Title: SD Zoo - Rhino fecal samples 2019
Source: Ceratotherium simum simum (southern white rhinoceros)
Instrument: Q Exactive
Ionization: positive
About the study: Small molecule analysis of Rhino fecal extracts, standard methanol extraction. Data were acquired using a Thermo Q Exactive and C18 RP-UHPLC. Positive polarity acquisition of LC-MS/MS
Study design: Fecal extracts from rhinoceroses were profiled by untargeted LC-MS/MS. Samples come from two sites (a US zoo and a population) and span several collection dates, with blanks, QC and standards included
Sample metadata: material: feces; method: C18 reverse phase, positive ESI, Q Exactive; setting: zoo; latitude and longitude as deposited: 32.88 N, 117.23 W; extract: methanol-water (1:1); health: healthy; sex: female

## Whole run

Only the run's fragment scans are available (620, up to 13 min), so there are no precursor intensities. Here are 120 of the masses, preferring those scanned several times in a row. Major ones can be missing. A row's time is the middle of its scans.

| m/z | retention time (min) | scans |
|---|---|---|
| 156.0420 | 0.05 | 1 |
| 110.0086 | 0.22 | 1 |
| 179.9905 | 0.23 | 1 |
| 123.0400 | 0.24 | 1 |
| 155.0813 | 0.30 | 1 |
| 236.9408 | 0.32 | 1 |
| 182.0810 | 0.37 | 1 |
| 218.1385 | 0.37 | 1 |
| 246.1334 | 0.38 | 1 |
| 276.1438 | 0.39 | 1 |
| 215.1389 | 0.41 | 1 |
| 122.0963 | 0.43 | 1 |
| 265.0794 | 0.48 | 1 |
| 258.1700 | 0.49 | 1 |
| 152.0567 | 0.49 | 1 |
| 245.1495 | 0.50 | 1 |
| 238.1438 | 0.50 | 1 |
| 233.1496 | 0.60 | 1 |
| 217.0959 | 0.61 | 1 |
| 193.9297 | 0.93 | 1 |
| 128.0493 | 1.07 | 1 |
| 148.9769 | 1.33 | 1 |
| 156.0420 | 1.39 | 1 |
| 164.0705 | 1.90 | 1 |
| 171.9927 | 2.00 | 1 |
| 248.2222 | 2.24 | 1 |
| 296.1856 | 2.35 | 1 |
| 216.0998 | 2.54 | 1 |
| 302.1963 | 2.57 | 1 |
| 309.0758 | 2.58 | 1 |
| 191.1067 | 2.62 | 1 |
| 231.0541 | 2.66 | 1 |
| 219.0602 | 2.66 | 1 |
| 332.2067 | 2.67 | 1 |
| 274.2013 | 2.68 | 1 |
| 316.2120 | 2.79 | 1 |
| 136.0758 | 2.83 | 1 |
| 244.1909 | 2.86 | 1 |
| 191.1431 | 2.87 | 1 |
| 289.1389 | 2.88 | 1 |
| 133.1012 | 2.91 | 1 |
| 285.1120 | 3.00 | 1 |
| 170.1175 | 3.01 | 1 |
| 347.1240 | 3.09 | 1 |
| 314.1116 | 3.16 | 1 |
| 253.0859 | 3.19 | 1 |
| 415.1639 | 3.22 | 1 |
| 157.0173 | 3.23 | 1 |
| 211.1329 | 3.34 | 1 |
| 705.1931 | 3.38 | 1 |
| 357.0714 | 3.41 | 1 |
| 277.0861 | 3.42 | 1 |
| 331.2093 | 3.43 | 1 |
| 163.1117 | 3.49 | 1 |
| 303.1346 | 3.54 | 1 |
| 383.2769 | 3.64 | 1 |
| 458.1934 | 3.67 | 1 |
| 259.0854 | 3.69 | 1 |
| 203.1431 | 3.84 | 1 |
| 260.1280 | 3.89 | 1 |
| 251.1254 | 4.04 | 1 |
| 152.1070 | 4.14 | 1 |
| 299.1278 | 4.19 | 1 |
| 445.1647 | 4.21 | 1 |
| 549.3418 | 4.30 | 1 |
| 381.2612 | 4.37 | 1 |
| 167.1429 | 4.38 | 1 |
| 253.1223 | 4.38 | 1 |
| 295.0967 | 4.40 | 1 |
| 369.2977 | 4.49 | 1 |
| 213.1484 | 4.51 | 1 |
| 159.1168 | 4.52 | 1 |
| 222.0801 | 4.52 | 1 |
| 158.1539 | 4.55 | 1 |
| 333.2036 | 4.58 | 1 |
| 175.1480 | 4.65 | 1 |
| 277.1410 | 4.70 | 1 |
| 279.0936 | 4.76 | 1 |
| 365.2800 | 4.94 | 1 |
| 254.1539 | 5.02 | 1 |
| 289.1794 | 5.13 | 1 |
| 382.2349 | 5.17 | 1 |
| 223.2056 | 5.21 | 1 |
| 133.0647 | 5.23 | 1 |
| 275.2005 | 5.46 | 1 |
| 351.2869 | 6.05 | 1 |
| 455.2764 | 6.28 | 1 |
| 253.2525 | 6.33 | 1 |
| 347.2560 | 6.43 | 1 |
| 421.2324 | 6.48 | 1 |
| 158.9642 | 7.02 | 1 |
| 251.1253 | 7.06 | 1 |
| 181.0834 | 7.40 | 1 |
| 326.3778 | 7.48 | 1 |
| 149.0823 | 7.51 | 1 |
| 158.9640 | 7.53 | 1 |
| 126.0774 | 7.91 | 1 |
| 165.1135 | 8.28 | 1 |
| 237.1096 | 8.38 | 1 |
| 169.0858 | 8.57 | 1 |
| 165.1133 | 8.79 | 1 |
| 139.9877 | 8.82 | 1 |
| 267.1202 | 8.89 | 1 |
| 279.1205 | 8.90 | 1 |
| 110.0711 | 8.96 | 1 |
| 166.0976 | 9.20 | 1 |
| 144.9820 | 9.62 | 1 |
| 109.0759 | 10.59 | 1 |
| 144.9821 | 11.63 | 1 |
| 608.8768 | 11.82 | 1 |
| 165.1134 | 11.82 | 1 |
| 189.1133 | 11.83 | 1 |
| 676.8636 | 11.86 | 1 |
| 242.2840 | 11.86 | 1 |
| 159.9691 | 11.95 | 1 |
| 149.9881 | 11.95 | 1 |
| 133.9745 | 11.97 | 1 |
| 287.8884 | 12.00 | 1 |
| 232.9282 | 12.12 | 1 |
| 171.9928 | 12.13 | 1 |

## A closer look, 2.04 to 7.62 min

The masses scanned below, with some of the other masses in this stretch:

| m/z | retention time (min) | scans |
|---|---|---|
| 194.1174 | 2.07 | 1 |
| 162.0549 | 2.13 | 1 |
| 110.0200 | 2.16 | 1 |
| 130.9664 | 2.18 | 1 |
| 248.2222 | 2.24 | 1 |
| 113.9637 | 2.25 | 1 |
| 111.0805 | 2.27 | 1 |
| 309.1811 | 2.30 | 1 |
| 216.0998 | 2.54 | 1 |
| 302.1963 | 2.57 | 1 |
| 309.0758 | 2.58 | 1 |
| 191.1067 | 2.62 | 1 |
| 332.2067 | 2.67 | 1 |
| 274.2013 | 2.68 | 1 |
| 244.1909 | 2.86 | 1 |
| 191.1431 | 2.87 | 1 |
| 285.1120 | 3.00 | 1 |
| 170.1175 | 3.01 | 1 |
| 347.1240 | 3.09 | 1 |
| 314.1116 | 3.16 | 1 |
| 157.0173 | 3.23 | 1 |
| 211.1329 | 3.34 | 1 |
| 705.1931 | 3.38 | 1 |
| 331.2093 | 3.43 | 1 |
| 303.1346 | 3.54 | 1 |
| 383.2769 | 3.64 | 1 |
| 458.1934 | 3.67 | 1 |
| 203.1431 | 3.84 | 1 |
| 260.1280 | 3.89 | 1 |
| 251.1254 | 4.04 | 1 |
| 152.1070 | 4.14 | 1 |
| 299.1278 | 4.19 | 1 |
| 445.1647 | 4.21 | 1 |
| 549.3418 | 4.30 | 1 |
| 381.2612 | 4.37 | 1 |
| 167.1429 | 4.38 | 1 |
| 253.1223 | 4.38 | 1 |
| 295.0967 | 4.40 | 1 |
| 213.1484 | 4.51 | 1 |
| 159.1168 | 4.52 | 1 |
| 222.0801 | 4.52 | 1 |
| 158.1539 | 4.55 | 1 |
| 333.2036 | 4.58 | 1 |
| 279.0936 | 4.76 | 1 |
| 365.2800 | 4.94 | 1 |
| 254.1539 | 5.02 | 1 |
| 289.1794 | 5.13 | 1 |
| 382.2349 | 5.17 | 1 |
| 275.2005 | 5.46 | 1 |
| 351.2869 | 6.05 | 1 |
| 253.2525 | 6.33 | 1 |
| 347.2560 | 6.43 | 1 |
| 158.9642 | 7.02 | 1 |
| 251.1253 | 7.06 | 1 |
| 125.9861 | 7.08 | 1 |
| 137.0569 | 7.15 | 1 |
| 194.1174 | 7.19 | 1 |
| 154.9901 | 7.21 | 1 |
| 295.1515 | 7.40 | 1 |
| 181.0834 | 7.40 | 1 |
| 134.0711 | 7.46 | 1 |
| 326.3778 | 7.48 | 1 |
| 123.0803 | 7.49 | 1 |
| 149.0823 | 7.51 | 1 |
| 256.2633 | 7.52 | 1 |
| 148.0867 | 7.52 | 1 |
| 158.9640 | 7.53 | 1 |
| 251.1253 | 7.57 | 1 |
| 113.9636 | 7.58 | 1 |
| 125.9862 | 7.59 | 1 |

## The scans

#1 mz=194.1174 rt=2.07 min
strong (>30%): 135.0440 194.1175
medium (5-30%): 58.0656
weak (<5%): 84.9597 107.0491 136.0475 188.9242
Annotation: Tentatively (4-carboxyphenyl)methyl-trimethylazanium, C[N+](C)(C)Cc1ccc(C(=O)O)cc1 (C11H16NO2, [M]+). Estimated probability 0.57.
Candidates for C11H16NO2 [M]+, with the chance of each: (4-carboxyphenyl)methyl-trimethylazanium, C[N+](C)(C)Cc1ccc(C(=O)O)cc1 57%; (3-carboxyphenyl)methyl-trimethylazanium, C[N+](C)(C)Cc1cccc(C(=O)O)c1 6%; other 37%
Peak assignments: 194.1175 = C11H16NO2+ (precursor); 135.0440 = C8H7O2+; 107.0491 = C7H7O+; 58.0656 = C3H8N+

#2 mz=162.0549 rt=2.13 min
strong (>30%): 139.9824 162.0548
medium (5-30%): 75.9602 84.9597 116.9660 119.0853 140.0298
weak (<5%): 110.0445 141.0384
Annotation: Ion formula C9H8NO2+; adduct and structure open. This scan alone may not settle the call.

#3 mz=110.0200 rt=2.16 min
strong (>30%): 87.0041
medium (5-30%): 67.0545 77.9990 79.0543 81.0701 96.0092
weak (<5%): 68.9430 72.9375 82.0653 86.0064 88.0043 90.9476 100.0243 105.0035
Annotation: Reads as inorganic or metal-containing ion. This scan alone may not settle the call. Estimated probability 0.90.

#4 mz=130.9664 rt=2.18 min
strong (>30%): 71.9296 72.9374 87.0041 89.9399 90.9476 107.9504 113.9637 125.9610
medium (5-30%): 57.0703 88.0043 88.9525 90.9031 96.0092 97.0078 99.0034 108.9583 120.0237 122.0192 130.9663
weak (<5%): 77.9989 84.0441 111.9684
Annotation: Probably not a sample metabolite as such: iron adduct ion, FeC2H5NO2+. Estimated probability 0.97.

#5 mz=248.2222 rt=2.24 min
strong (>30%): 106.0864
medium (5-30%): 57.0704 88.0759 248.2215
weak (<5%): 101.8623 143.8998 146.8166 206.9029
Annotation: Ion C13H30NO3+, likely [M+H]+ of C13H29NO3; structure open. Estimated probability 0.81.
Peak assignments: 248.2215 = C13H30NO3+ (precursor); 106.0864 = C4H12NO2+; 88.0759 = C4H10NO+; 57.0704 = C4H9+

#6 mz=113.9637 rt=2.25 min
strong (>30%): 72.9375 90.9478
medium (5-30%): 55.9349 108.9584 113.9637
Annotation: Probably not a sample metabolite as such: iron adduct ion, FeC2H4NO+. Estimated probability 0.97.

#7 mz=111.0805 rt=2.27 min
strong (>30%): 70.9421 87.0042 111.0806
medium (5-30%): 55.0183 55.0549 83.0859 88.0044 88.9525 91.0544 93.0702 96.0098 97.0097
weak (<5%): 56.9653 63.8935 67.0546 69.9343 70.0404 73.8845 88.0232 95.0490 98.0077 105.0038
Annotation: Ion formula C7H11O+; adduct and structure open.

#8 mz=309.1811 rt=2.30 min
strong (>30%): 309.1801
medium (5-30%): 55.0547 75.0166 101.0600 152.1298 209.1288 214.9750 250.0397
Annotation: Ion C16H25N2O4+, likely [M+H]+ of C16H24N2O4; structure open. This scan alone may not settle the call. Estimated probability 0.76.
Peak assignments: 309.1801 = C16H25N2O4+ (precursor); 209.1288 = C11H17N2O2+; 101.0600 = C5H9O2+; 55.0547 = C4H7+

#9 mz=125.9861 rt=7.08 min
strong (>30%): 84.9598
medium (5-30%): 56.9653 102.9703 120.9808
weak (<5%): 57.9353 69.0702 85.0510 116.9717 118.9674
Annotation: Probably not a sample metabolite as such: calcium adduct ion, CaC3H4NO2+. Estimated probability 0.65.

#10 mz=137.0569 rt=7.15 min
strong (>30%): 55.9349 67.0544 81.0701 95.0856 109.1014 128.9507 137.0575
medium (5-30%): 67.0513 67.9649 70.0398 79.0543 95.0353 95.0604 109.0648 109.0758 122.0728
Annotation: Tentative composition C6H10NaO2+. Possibly formed in the source.

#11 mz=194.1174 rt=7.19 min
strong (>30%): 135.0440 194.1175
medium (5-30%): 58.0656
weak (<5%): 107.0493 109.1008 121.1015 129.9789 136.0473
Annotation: Tentatively (4-carboxyphenyl)methyl-trimethylazanium, C[N+](C)(C)Cc1ccc(C(=O)O)cc1 (C11H16NO2, [M]+). Estimated probability 0.58.
Candidates for C11H16NO2 [M]+, with the chance of each: (4-carboxyphenyl)methyl-trimethylazanium, C[N+](C)(C)Cc1ccc(C(=O)O)cc1 58%; (3-carboxyphenyl)methyl-trimethylazanium, C[N+](C)(C)Cc1cccc(C(=O)O)c1 6%; other 36%
Peak assignments: 194.1175 = C11H16NO2+ (precursor); 135.0440 = C8H7O2+; 107.0493 = C7H7O+; 58.0656 = C3H8N+

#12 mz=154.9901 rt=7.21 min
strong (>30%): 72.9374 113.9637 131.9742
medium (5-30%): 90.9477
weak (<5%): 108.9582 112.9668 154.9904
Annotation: Reads as inorganic or metal-containing ion. Estimated probability 0.80.

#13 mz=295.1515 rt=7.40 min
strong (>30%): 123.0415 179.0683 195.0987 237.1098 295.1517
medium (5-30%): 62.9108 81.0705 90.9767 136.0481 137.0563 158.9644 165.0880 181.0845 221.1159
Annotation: Ion C14H24NaO5+, likely [M+Na]+ of C14H24O5; structure open. Estimated probability 0.81.
Candidates for C14H24O5 [M+Na]+, with the chance of each: CC(CC1COC(C)(C)O1)C1OC(C)(C)OC1C=O 10%; CC=CC1OC(C)(C)OC1C(O)C1COC(C)(C)O1 5%; other 85%
Peak assignments: 295.1517 = C14H24NaO5+ (precursor); 237.1098 = C11H18NaO4+; 195.0987 = C9H16NaO3+; 181.0845 = C8H14NaO3+; 179.0683 = C8H12NaO3+; 165.0880 = C8H14NaO2+; 123.0415 = C5H8NaO2+; 81.0705 = C6H9+

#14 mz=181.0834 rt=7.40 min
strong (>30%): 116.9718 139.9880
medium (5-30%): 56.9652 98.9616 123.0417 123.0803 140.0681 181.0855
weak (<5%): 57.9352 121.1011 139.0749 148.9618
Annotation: Tentative composition C8H14NaO3+. Possibly formed in the source. Some main peaks are unassigned, so the spectrum may be mixed.

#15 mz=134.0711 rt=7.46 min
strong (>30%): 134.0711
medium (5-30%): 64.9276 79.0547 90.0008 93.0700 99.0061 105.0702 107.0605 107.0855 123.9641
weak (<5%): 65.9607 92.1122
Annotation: Tentative composition C7H8N3+. This scan alone may not settle the call.

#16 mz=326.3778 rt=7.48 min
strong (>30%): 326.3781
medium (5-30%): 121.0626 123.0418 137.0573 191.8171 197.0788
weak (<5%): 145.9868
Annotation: Ion formula C22H48N+; adduct and structure open. This scan alone may not settle the call.

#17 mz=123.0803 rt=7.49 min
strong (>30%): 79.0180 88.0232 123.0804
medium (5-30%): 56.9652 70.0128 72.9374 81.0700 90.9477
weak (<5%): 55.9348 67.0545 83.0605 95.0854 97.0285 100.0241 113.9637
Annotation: Ion C8H11O+, likely [M+H]+ of C8H10O; structure open.

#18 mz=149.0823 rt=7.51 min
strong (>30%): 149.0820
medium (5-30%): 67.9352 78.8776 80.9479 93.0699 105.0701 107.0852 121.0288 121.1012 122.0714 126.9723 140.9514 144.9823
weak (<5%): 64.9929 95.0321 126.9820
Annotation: Tentative composition C7H9N4+. This scan alone may not settle the call.

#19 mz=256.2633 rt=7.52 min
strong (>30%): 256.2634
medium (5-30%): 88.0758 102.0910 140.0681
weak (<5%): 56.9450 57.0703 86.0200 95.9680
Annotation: [M+H]+ of C16H33NO; probably Palmitamide, CCCCCCCCCCCCCCCC(N)=O or a near isomer. This scan alone may not settle the call. Estimated probability 0.74.
Candidates for C16H33NO [M+H]+, with the chance of each: Palmitamide, CCCCCCCCCCCCCCCC(N)=O 35%; other 65%
Peak assignments: 256.2634 = C16H34NO+ (precursor); 102.0910 = C5H12NO+; 88.0758 = C4H10NO+; 57.0703 = C4H9+

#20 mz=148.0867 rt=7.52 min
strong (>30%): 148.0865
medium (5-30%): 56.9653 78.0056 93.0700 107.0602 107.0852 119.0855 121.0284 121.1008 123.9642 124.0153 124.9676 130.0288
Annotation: Tentative composition C8H10N3+.

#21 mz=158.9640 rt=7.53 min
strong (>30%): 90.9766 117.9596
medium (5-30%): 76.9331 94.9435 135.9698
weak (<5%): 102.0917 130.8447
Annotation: Reads as salt cluster ion. Estimated probability 0.80.

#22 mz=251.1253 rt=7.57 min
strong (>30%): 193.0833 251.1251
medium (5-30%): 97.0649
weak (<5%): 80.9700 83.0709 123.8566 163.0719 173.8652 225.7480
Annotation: Tentative composition C12H20NaO4+. Estimated probability 0.86.
Peak assignments: 251.1251 = C12H20NaO4+ (precursor); 193.0833 = C9H14NaO3+; 97.0649 = C6H9O+

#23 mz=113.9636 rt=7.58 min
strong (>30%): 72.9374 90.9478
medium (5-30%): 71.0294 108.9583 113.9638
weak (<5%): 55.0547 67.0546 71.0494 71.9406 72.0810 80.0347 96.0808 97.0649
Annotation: Probably not a sample metabolite as such: iron adduct ion, FeC2H4NO+. Estimated probability 0.97.

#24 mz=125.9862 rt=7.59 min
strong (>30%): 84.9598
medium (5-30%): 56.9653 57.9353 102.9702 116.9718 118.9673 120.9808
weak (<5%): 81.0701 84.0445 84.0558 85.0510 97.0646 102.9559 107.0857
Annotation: Reads as inorganic or metal-containing ion. Estimated probability 0.80.

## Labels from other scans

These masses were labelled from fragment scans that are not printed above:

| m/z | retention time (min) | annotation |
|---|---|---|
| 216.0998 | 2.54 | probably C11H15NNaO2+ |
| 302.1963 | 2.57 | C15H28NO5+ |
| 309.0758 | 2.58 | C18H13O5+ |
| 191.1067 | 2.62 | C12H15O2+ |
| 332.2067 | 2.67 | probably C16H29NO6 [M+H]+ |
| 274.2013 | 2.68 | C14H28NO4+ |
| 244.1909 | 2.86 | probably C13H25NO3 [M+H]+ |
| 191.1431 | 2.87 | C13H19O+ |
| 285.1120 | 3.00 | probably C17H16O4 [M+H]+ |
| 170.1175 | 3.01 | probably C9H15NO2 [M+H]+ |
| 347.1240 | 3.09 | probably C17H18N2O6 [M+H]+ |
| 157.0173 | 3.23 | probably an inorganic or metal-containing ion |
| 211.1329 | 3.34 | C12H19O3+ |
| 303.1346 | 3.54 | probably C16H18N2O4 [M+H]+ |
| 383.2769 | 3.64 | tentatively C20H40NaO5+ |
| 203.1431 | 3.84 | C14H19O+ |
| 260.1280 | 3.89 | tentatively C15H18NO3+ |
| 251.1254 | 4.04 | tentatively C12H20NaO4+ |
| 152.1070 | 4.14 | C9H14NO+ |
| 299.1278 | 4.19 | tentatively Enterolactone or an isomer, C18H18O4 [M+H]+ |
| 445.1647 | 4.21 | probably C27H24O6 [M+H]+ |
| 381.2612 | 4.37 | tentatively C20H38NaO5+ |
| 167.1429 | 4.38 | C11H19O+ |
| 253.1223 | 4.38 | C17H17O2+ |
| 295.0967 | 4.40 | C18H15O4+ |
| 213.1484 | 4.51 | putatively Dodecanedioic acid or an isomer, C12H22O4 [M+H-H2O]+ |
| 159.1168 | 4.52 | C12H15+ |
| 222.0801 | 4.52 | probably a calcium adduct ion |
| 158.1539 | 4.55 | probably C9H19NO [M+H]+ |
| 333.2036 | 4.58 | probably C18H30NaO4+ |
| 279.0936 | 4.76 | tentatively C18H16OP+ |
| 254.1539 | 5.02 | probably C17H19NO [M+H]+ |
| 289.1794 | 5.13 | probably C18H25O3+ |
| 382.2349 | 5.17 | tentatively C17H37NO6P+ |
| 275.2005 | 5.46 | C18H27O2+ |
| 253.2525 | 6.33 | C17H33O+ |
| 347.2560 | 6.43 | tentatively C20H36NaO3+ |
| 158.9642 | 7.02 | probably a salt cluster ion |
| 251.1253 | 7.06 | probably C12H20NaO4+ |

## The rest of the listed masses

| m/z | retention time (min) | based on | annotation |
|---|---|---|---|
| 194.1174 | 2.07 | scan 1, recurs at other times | tentatively (4-carboxyphenyl)methyl-trimethylazanium, C11H16NO2 [M]+, usually a lab contaminant (perhaps background, or a peak's tail) |
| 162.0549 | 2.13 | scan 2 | probably C9H8NO2+ |
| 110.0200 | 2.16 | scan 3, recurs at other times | probably an inorganic or metal-containing ion (perhaps background, or a peak's tail) |
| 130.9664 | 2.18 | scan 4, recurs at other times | probably an iron adduct ion (perhaps background, or a peak's tail) |
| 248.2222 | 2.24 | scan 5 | probably C13H29NO3 [M+H]+ |
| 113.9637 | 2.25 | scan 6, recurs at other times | probably an iron adduct ion (perhaps background, or a peak's tail) |
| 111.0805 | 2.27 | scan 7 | probably C7H11O+ |
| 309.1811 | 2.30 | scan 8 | probably C16H24N2O4 [M+H]+ |
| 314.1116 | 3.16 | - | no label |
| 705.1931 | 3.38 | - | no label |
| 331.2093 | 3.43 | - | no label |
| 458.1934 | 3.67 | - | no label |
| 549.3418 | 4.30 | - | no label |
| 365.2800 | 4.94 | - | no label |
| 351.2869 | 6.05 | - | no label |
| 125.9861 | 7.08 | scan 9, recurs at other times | probably a calcium adduct ion (perhaps background, or a peak's tail) |
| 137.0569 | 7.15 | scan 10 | tentatively C6H10NaO2+ |
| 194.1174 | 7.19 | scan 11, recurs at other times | tentatively (4-carboxyphenyl)methyl-trimethylazanium, C11H16NO2 [M]+, usually a lab contaminant (perhaps background, or a peak's tail) |
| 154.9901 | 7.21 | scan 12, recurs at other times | probably an inorganic or metal-containing ion (perhaps background, or a peak's tail) |
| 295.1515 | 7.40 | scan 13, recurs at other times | probably C14H24O5 [M+Na]+ (perhaps background, or a peak's tail) |
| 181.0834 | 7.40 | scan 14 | tentatively C8H14NaO3+ (the spectrum may be mixed) |
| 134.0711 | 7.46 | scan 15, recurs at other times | tentatively C7H8N3+ (perhaps background, or a peak's tail) |
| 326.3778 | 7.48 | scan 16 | probably C22H48N+ |
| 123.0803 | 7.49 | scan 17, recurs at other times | probably C8H10O [M+H]+ (perhaps background, or a peak's tail) |
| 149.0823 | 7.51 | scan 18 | tentatively C7H9N4+ |
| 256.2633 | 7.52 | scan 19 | likely Palmitamide or an isomer, C16H33NO [M+H]+, usually a lab contaminant |
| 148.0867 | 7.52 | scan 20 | tentatively C8H10N3+ |
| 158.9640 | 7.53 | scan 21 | probably a salt cluster ion |
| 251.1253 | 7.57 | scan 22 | tentatively C12H20NaO4+ |
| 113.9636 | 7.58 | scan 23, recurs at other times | probably an iron adduct ion (perhaps background, or a peak's tail) |
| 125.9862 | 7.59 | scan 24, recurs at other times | probably an inorganic or metal-containing ion (perhaps background, or a peak's tail) |